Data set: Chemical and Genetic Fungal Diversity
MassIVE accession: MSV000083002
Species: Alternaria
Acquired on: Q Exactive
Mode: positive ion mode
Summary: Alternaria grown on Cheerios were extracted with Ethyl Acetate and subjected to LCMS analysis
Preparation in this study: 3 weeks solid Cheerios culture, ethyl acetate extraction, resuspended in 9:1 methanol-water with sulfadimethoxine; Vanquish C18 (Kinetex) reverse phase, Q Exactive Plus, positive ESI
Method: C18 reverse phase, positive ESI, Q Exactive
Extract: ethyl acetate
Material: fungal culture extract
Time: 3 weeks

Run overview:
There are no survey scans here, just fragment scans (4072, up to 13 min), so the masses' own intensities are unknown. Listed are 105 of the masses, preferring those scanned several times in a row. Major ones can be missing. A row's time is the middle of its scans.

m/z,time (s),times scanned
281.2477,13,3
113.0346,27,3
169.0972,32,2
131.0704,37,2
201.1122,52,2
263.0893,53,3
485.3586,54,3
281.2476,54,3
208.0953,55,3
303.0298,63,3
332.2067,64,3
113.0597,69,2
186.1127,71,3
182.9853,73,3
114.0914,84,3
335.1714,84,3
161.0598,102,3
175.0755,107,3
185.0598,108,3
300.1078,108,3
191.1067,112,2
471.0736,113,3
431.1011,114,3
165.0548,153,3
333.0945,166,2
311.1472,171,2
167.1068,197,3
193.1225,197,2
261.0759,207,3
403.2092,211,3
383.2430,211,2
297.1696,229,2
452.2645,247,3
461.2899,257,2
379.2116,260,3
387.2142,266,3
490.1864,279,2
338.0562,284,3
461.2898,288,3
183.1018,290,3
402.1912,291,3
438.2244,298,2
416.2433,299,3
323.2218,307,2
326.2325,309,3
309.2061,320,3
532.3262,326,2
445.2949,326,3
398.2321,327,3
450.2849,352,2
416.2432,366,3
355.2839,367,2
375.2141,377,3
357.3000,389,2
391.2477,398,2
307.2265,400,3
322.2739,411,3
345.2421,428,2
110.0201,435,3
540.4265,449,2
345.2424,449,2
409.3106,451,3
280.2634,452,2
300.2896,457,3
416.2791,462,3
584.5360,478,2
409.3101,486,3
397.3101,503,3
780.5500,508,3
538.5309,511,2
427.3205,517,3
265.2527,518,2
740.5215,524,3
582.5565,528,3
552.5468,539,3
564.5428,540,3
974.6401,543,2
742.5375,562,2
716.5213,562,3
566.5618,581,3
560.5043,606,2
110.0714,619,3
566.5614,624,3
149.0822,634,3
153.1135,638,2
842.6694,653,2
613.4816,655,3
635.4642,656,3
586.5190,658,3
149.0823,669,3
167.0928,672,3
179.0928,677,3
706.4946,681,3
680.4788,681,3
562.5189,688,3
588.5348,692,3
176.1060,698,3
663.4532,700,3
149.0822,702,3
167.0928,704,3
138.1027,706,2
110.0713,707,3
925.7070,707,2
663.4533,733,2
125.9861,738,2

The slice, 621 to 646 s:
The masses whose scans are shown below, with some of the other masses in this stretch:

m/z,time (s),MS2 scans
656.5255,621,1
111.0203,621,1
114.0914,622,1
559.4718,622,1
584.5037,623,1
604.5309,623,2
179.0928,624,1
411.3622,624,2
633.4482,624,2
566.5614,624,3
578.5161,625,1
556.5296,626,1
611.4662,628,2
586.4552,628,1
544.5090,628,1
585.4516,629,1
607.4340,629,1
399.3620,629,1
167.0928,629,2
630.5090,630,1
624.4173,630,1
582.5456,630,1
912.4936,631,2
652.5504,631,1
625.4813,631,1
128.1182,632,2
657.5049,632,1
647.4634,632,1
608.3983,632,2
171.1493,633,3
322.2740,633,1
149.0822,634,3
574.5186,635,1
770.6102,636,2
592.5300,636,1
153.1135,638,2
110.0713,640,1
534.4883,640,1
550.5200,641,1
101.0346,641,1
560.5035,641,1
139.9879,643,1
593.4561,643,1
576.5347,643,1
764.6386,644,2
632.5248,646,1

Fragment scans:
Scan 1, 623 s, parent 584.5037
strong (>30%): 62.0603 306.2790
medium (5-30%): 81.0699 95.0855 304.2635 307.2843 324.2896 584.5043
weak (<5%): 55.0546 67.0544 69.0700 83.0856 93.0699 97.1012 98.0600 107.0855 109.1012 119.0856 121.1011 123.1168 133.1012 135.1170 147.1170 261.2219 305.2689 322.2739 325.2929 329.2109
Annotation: Likely formula C38H65NO3 ([M+H]+, ion C38H66NO3+).
Peaks:
- 62.0603: C2H8NO+
- 81.0699: C6H9+
- 95.0855: C7H11+
- 109.1012: C8H13+
- 304.2635: C20H34NO+
- 306.2790: C20H36NO+
- 322.2739: C20H36NO2+
- 324.2896: C20H38NO2+
- 584.5043: C38H66NO3+ precursor
Chance of each structure for C38H65NO3 [M+H]+:
- CCC=CCC=CCC=CCCCCCCCC(=O)OCCNC(=O)CCCCCCCC=CCC=CCCCCC (in silico) 0.10
- CCC=CCC=CCC=CCCCCCCCC(=O)N(CCO)C(=O)CCCCCCCC=CCC=CCCCCC (in silico) 0.05
- something else 0.85

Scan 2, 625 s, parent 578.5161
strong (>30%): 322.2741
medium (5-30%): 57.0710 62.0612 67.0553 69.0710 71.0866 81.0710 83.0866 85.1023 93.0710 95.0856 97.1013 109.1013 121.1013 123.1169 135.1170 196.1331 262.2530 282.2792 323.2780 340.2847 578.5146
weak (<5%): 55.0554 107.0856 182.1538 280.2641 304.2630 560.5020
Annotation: Tentatively the lipid Cer 36:3;O3 (C36H67NO4, [M+H]+). A better scan would help confirm this.
Peaks:
- 95.0856: C7H11+
- 97.1013: C7H13+
- 109.1013: C8H13+
- 123.1169: C9H15+
- 135.1170: C10H15+
- 182.1538: C11H20NO+
- 196.1331: C11H18NO2+
- 262.2530: C18H32N+
- 282.2792: C18H36NO+
- 322.2741: C20H36NO2+
- 340.2847: C20H38NO3+
- 578.5146: C36H68NO4+ precursor

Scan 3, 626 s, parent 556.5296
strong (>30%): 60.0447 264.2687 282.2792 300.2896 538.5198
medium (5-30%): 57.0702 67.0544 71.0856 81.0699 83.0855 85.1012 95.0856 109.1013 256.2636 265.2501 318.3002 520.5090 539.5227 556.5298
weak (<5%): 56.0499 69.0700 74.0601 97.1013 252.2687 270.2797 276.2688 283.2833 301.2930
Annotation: Probably Cer 34:0;O3, C34H69NO4, as [M+H]+.
Peaks:
- 56.0499: C3H6N+
- 57.0702: C4H9+
- 60.0447: C2H6NO+
- 67.0544: C5H7+
- 69.0700: C5H9+
- 71.0856: C5H11+
- 81.0699: C6H9+
- 83.0855: C6H11+
- 85.1012: C6H13+
- 95.0856: C7H11+
- 109.1013: C8H13+
- 252.2687: C17H34N+
- 256.2636: C16H34NO+
- 264.2687: C18H34N+
- 276.2688: C19H34N+
- 282.2792: C18H36NO+
- 300.2896: C18H38NO2+
- 318.3002: C18H40NO3+
- 520.5090: C34H66NO2+ loss of 2 H2O
- 538.5198: C34H68NO3+ loss of H2O
- 556.5298: C34H70NO4+ precursor

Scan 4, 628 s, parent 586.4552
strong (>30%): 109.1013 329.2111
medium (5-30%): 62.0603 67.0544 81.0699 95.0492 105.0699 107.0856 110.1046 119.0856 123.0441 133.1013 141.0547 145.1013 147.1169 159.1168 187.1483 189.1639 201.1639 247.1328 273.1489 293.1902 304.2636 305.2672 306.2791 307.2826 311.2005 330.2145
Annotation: Best ion formula, uncertain: C37H61O5+. What was isolated is the M+1 isotope of that ion.

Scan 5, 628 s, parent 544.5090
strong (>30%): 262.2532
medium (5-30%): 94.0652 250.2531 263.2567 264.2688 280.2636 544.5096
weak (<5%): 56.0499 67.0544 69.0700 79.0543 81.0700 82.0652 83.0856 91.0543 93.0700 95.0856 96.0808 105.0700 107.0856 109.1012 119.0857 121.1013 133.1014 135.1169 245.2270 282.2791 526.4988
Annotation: Tentatively the lipid Cer 36:3;O2 (C36H67NO3, [M+H-H2O]+).
Peaks:
- 67.0544: C5H7+
- 81.0700: C6H9+
- 94.0652: C6H8N+
- 95.0856: C7H11+
- 250.2531: C17H32N+
- 262.2532: C18H32N+
- 264.2688: C18H34N+
- 280.2636: C18H34NO+
- 544.5096: C36H66NO2+ precursor

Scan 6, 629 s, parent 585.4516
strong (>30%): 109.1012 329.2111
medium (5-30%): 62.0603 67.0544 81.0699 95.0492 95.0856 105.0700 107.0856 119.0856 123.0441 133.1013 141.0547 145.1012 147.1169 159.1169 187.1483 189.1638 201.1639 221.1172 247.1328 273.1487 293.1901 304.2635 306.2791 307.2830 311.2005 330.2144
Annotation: Likely formula C37H60O5 ([M+H]+, ion C37H61O5+).
Peaks:
- 67.0544: C5H7+
- 81.0699: C6H9+
- 95.0492: C6H7O+
- 95.0856: C7H11+
- 105.0700: C8H9+
- 107.0856: C8H11+
- 109.1012: C8H13+
- 119.0856: C9H11+
- 123.0441: C7H7O2+
- 133.1013: C10H13+
- 141.0547: C7H9O3+
- 145.1012: C11H13+
- 147.1169: C11H15+
- 159.1169: C12H15+
- 187.1483: C14H19+
- 189.1638: C14H21+
- 201.1639: C15H21+
- 221.1172: C13H17O3+
- 247.1328: C15H19O3+
- 273.1487: C17H21O3+
- 293.1901: C21H25O+
- 311.2005: C21H27O2+
- 329.2111: C21H29O3+

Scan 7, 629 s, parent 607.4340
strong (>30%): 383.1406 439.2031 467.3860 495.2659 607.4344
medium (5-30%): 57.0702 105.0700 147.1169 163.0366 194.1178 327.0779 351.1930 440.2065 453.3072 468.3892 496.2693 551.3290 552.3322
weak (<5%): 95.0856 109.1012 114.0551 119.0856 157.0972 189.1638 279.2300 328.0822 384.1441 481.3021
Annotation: Appears at about the same time as scan 6, and the two masses fit one molecule, C37H60O5, as [M+H]+ there and [M+Na]+ here. The ion is then C37H60NaO5+.

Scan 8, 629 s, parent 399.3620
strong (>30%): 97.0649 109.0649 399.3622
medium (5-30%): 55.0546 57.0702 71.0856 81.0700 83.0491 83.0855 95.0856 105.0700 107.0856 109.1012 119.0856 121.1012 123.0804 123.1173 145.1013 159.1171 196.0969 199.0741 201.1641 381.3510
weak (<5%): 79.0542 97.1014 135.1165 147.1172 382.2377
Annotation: [M+H]+ of C28H46O; best candidate, uncertain: campest-4-en-3-one, CC(C)C(C)CCC(C)C1CCC2C3CCC4=CC(=O)CCC4(C)C3CCC12C. Class: Steroids and steroid derivatives.
Peaks:
- 55.0546: C4H7+
- 57.0702: C4H9+
- 71.0856: C5H11+
- 79.0542: C6H7+
- 81.0700: C6H9+
- 83.0491: C5H7O+
- 83.0855: C6H11+
- 95.0856: C7H11+
- 97.0649: C6H9O+
- 97.1014: C7H13+
- 105.0700: C8H9+
- 107.0856: C8H11+
- 109.0649: C7H9O+
- 109.1012: C8H13+
- 119.0856: C9H11+
- 123.0804: C8H11O+
- 123.1173: C9H15+
- 135.1165: C10H15+
- 145.1013: C11H13+
- 147.1172: C11H15+
- 159.1171: C12H15+
- 201.1641: C15H21+
- 381.3510: C28H45+ loss of H2O
- 399.3622: C28H47O+ precursor
Chance of each structure for C28H46O [M+H]+:
- campest-4-en-3-one, CC(C)C(C)CCC(C)C1CCC2C3CCC4=CC(=O)CCC4(C)C3CCC12C 0.68
- CCC(C)CCCC(C)C1CCC2C3CCC4=CC(=O)CCC4(C)C3CCC12C 0.03
- something else 0.29

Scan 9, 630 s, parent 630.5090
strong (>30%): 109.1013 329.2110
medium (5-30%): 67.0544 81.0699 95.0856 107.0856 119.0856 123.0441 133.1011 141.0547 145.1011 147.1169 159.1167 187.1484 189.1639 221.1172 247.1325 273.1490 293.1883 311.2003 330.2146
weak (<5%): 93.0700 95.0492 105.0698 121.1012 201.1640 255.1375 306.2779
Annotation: Likely formula C39H64O5 ([M+NH4]+, ion C39H68NO5+).
Peaks:
- 67.0544: C5H7+
- 81.0699: C6H9+
- 95.0492: C6H7O+
- 95.0856: C7H11+
- 105.0698: C8H9+
- 107.0856: C8H11+
- 109.1013: C8H13+
- 119.0856: C9H11+
- 123.0441: C7H7O2+
- 133.1011: C10H13+
- 141.0547: C7H9O3+
- 145.1011: C11H13+
- 147.1169: C11H15+
- 159.1167: C12H15+
- 187.1484: C14H19+
- 189.1639: C14H21+
- 201.1640: C15H21+
- 221.1172: C13H17O3+
- 247.1325: C15H19O3+
- 273.1490: C17H21O3+
- 311.2003: C21H27O2+
- 329.2110: C21H29O3+

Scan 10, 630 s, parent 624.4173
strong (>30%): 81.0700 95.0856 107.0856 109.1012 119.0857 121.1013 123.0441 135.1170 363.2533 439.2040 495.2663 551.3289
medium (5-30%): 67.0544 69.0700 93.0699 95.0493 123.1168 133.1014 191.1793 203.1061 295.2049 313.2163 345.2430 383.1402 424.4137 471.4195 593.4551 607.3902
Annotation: Best ion formula, uncertain: C38H59NO4P+. This ion alone may not settle the call.
Peaks:
- 67.0544: C5H7+
- 69.0700: C5H9+
- 81.0700: C6H9+
- 93.0699: C7H9+
- 95.0493: C6H7O+
- 95.0856: C7H11+
- 107.0856: C8H11+
- 109.1012: C8H13+
- 119.0857: C9H11+
- 123.1168: C9H15+
- 133.1014: C10H13+
- 135.1170: C10H15+
- 191.1793: C14H23+
- 295.2049: C21H27O+
- 383.1402: C22H24O4P+
- 439.2040: C26H32O4P+
- 495.2663: C30H40O4P+
- 551.3289: C34H48O4P+ loss of C4H11N
- 607.3902: C38H56O4P+ loss of NH3

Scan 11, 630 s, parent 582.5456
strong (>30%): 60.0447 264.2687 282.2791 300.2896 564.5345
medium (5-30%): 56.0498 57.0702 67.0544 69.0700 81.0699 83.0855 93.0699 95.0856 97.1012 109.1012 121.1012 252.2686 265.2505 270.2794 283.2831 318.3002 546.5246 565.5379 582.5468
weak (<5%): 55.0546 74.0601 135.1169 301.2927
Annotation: Tentatively the lipid Cer 36:1;O3 (C36H71NO4, [M+H]+).
Peaks:
- 56.0498: C3H6N+
- 57.0702: C4H9+
- 60.0447: C2H6NO+
- 67.0544: C5H7+
- 69.0700: C5H9+
- 74.0601: C3H8NO+
- 81.0699: C6H9+
- 83.0855: C6H11+
- 93.0699: C7H9+
- 95.0856: C7H11+
- 97.1012: C7H13+
- 109.1012: C8H13+
- 135.1169: C10H15+
- 252.2686: C17H34N+
- 264.2687: C18H34N+
- 270.2794: C17H36NO+
- 282.2791: C18H36NO+
- 300.2896: C18H38NO2+
- 318.3002: C18H40NO3+
- 546.5246: C36H68NO2+ loss of 2 H2O
- 564.5345: C36H70NO3+ loss of H2O
- 582.5468: C36H72NO4+ precursor

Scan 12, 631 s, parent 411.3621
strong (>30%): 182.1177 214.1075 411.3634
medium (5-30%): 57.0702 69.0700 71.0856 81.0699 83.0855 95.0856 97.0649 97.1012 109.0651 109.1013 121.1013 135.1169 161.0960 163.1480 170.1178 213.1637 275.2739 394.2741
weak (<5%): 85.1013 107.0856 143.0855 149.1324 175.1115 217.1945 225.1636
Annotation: The ion is C29H47O+. This ion alone may not settle the call.
Peaks:
- 57.0702: C4H9+
- 69.0700: C5H9+
- 71.0856: C5H11+
- 81.0699: C6H9+
- 83.0855: C6H11+
- 85.1013: C6H13+
- 95.0856: C7H11+
- 97.0649: C6H9O+
- 97.1012: C7H13+
- 107.0856: C8H11+
- 109.0651: C7H9O+
- 109.1013: C8H13+
- 135.1169: C10H15+
- 143.0855: C11H11+
- 149.1324: C11H17+
- 161.0960: C11H13O+
- 163.1480: C12H19+
- 175.1115: C12H15O+
- 213.1637: C16H21+
- 217.1945: C16H25+
- 225.1636: C17H21+
- 275.2739: C20H35+
- 411.3634: C29H47O+ precursor

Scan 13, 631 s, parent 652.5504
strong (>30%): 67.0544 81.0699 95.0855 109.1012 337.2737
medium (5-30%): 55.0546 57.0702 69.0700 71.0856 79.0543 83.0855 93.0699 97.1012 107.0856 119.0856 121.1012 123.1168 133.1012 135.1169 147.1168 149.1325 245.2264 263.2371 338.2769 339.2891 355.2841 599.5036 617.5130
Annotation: Best ion formula, uncertain: C39H74NO6+.
Peaks:
- 55.0546: C4H7+
- 57.0702: C4H9+
- 67.0544: C5H7+
- 69.0700: C5H9+
- 71.0856: C5H11+
- 79.0543: C6H7+
- 81.0699: C6H9+
- 83.0855: C6H11+
- 93.0699: C7H9+
- 95.0855: C7H11+
- 97.1012: C7H13+
- 107.0856: C8H11+
- 109.1012: C8H13+
- 119.0856: C9H11+
- 123.1168: C9H15+
- 133.1012: C10H13+
- 135.1169: C10H15+
- 147.1168: C11H15+
- 149.1325: C11H17+
- 245.2264: C18H29+
- 263.2371: C18H31O+
- 337.2737: C21H37O3+
- 339.2891: C21H39O3+
- 355.2841: C21H39O4+
- 599.5036: C39H67O4+ loss of 2 H2O + NH3
- 617.5130: C39H69O5+ loss of H2O + NH3

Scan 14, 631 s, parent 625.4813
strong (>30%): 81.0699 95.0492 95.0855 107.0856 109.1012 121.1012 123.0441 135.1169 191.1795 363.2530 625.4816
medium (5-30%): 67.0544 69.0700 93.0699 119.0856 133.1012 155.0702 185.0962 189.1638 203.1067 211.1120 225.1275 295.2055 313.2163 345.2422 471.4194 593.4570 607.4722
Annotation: Best ion formula, uncertain: C40H65O5+. A better scan would help confirm this.
Peaks:
- 67.0544: C5H7+
- 69.0700: C5H9+
- 81.0699: C6H9+
- 93.0699: C7H9+
- 95.0492: C6H7O+
- 95.0855: C7H11+
- 107.0856: C8H11+
- 109.1012: C8H13+
- 119.0856: C9H11+
- 123.0441: C7H7O2+
- 133.1012: C10H13+
- 135.1169: C10H15+
- 155.0702: C8H11O3+
- 185.0962: C13H13O+
- 189.1638: C14H21+
- 191.1795: C14H23+
- 203.1067: C13H15O2+
- 211.1120: C15H15O+
- 225.1275: C16H17O+
- 295.2055: C21H27O+
- 313.2163: C21H29O2+
- 345.2422: C22H33O3+
- 363.2530: C22H35O4+
- 471.4194: C32H55O2+
- 593.4570: C39H61O4+ loss of CH4O
- 607.4722: C40H63O4+ loss of H2O
- 625.4816: C40H65O5+ precursor

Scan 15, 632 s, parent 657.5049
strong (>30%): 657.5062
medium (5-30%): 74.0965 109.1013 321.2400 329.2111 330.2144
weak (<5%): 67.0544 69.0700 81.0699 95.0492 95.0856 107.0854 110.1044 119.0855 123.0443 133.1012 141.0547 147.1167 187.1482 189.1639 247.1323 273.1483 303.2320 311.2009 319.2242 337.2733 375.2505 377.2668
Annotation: Best ion formula, uncertain: C39H70NaO6+.
Peaks:
- 67.0544: C5H7+
- 69.0700: C5H9+
- 81.0699: C6H9+
- 95.0492: C6H7O+
- 95.0856: C7H11+
- 107.0854: C8H11+
- 109.1013: C8H13+
- 119.0855: C9H11+
- 123.0443: C7H7O2+
- 133.1012: C10H13+
- 141.0547: C7H9O3+
- 147.1167: C11H15+
- 187.1482: C14H19+
- 189.1639: C14H21+
- 247.1323: C15H19O3+
- 273.1483: C17H21O3+
- 303.2320: C20H31O2+
- 311.2009: C21H27O2+
- 319.2242: C18H32NaO3+
- 321.2400: C18H34NaO3+
- 329.2111: C21H29O3+
- 337.2733: C21H37O3+
- 375.2505: C21H36NaO4+
- 377.2668: C21H38NaO4+
- 657.5062: C39H70NaO6+ precursor

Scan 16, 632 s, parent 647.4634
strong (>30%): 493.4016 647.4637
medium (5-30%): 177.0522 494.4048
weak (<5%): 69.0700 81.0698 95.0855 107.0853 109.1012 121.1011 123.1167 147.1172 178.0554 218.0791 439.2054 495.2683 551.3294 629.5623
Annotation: Best ion formula, uncertain: C37H68KO6+. This ion alone may not settle the call.
Peaks:
- 81.0698: C6H9+
- 95.0855: C7H11+
- 493.4016: C29H58KO3+
- 647.4637: C37H68KO6+ precursor

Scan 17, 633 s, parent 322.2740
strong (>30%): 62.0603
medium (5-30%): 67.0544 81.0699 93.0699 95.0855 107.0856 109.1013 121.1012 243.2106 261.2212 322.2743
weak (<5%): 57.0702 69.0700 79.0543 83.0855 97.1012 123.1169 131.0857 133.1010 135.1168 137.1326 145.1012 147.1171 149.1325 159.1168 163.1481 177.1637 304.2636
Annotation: Tentatively the lipid NAE 18:3 (C20H35NO2, [M+H]+).
Peaks:
- 62.0603: C2H8NO+
- 67.0544: C5H7+
- 81.0699: C6H9+
- 93.0699: C7H9+
- 95.0855: C7H11+
- 107.0856: C8H11+
- 109.1013: C8H13+
- 243.2106: C18H27+
- 261.2212: C18H29O+ loss of C2H7NO
- 322.2743: C20H36NO2+ precursor

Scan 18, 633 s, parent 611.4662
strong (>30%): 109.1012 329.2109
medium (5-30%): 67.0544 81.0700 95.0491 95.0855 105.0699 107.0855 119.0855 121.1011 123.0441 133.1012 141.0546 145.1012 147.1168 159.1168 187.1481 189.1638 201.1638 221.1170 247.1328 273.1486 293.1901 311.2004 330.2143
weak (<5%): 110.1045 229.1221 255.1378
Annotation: Best ion formula, uncertain: C39H63O5+. This ion alone may not settle the call.
Peaks:
- 67.0544: C5H7+
- 81.0700: C6H9+
- 95.0491: C6H7O+
- 95.0855: C7H11+
- 105.0699: C8H9+
- 107.0855: C8H11+
- 109.1012: C8H13+
- 119.0855: C9H11+
- 123.0441: C7H7O2+
- 133.1012: C10H13+
- 141.0546: C7H9O3+
- 145.1012: C11H13+
- 147.1168: C11H15+
- 159.1168: C12H15+
- 187.1481: C14H19+
- 189.1638: C14H21+
- 201.1638: C15H21+
- 221.1170: C13H17O3+
- 229.1221: C15H17O2+
- 247.1328: C15H19O3+
- 255.1378: C17H19O2+
- 273.1486: C17H21O3+
- 293.1901: C21H25O+
- 311.2004: C21H27O2+
- 329.2109: C21H29O3+

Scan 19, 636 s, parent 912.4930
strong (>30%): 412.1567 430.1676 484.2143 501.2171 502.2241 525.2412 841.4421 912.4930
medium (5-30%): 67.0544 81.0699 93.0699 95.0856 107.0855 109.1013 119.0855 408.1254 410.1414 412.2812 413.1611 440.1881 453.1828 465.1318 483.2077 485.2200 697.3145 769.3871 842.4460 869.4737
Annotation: By mass alone: 119.0855 C9H11+, 109.1013 C8H13+, 107.0855 C8H11+, 95.0856 C7H11+, 93.0699 C7H9+, 81.0699 C6H9+, 67.0544 C5H7+. Formula: undetermined. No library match.

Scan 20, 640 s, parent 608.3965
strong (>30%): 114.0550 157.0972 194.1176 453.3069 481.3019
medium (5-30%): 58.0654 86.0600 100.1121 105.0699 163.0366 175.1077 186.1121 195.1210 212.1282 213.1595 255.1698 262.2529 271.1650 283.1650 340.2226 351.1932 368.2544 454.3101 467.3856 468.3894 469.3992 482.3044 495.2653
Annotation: By mass alone: 157.0972 C7H13N2O2+, 114.0550 C5H8NO2+, 105.0699 C8H9+, 100.1121 C6H14N+, 86.0600 C4H8NO+, 58.0654 C3H8N+. Formula: undetermined. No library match.

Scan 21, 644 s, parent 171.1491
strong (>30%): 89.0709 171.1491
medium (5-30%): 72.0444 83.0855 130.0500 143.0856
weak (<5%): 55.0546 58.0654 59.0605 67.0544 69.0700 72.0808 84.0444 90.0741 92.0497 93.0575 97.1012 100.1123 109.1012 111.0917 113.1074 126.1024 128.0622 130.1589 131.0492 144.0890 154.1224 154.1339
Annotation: Likely formula C9H18N2O ([M+H]+, ion C9H19N2O+).
Peaks:
- 55.0546: C4H7+
- 72.0444: C3H6NO+ loss of C6H13N
- 83.0855: C6H11+ loss of C3H8N2O
- 84.0444: C4H6NO+ loss of C5H13N
- 89.0709: C3H9N2O+ loss of C6H10
- 171.1491: C9H19N2O+ precursor
Chance of each structure for C9H18N2O [M+H]+:
- 3-Cyclohexyl-1,1-dimethylurea, CN(C)C(=O)NC1CCCCC1 0.27
- something else 0.73

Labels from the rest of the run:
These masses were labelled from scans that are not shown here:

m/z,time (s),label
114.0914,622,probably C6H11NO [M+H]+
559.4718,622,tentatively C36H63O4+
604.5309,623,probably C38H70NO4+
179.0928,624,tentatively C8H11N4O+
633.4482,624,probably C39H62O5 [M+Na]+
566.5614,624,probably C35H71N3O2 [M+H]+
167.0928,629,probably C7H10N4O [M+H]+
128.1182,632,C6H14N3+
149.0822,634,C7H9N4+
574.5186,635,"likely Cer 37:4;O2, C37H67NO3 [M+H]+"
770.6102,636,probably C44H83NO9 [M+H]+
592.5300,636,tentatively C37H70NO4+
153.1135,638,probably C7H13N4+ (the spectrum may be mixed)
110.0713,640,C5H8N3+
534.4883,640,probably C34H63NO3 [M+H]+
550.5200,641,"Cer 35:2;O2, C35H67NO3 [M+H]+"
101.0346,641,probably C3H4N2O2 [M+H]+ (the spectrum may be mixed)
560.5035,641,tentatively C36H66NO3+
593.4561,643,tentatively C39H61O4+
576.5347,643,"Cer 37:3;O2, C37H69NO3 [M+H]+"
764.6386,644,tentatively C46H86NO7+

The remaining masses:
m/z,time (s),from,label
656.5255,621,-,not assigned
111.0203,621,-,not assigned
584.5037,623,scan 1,probably C38H65NO3 [M+H]+
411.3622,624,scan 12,probably C29H47O+
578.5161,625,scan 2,"tentatively Cer 36:3;O3, C36H67NO4 [M+H]+"
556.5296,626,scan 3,"likely Cer 34:0;O3, C34H69NO4 [M+H]+"
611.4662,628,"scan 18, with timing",probably [M+H]+ of the molecule that gives 633.4482 (C39H62O5)
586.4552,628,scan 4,perhaps an isotope peak of C37H61O5+
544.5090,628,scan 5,"tentatively Cer 36:3;O2, C36H67NO3 [M+H-H2O]+"
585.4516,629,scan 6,probably C37H60O5 [M+H]+
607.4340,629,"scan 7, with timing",probably [M+Na]+ of the molecule that gives 585.4516 (C37H60O5)
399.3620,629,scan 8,"tentatively campest-4-en-3-one, C28H46O [M+H]+"
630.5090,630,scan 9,probably C39H64O5 [M+NH4]+
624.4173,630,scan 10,tentatively C38H59NO4P+
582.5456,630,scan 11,"tentatively Cer 36:1;O3, C36H71NO4 [M+H]+"
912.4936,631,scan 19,not assigned
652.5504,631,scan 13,tentatively C39H74NO6+
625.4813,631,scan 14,tentatively C40H65O5+
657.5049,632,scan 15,tentatively C39H70NaO6+
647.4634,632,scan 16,tentatively C37H68KO6+
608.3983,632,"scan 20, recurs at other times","not assigned (perhaps background, or a peak's tail)"
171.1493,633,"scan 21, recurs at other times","probably C9H18N2O [M+H]+ (perhaps background, or a peak's tail)"
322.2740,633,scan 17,"tentatively NAE 18:3, C20H35NO2 [M+H]+"
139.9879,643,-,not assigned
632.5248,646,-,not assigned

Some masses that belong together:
- At 624 s, 2 masses probably come from one molecule, C39H62O5: 633.4482 [M+Na]+ and 611.4662 [M+H]+.
- At 629 s, 2 masses probably come from one molecule, C37H60O5: 585.4516 [M+H]+ and 607.4340 [M+Na]+.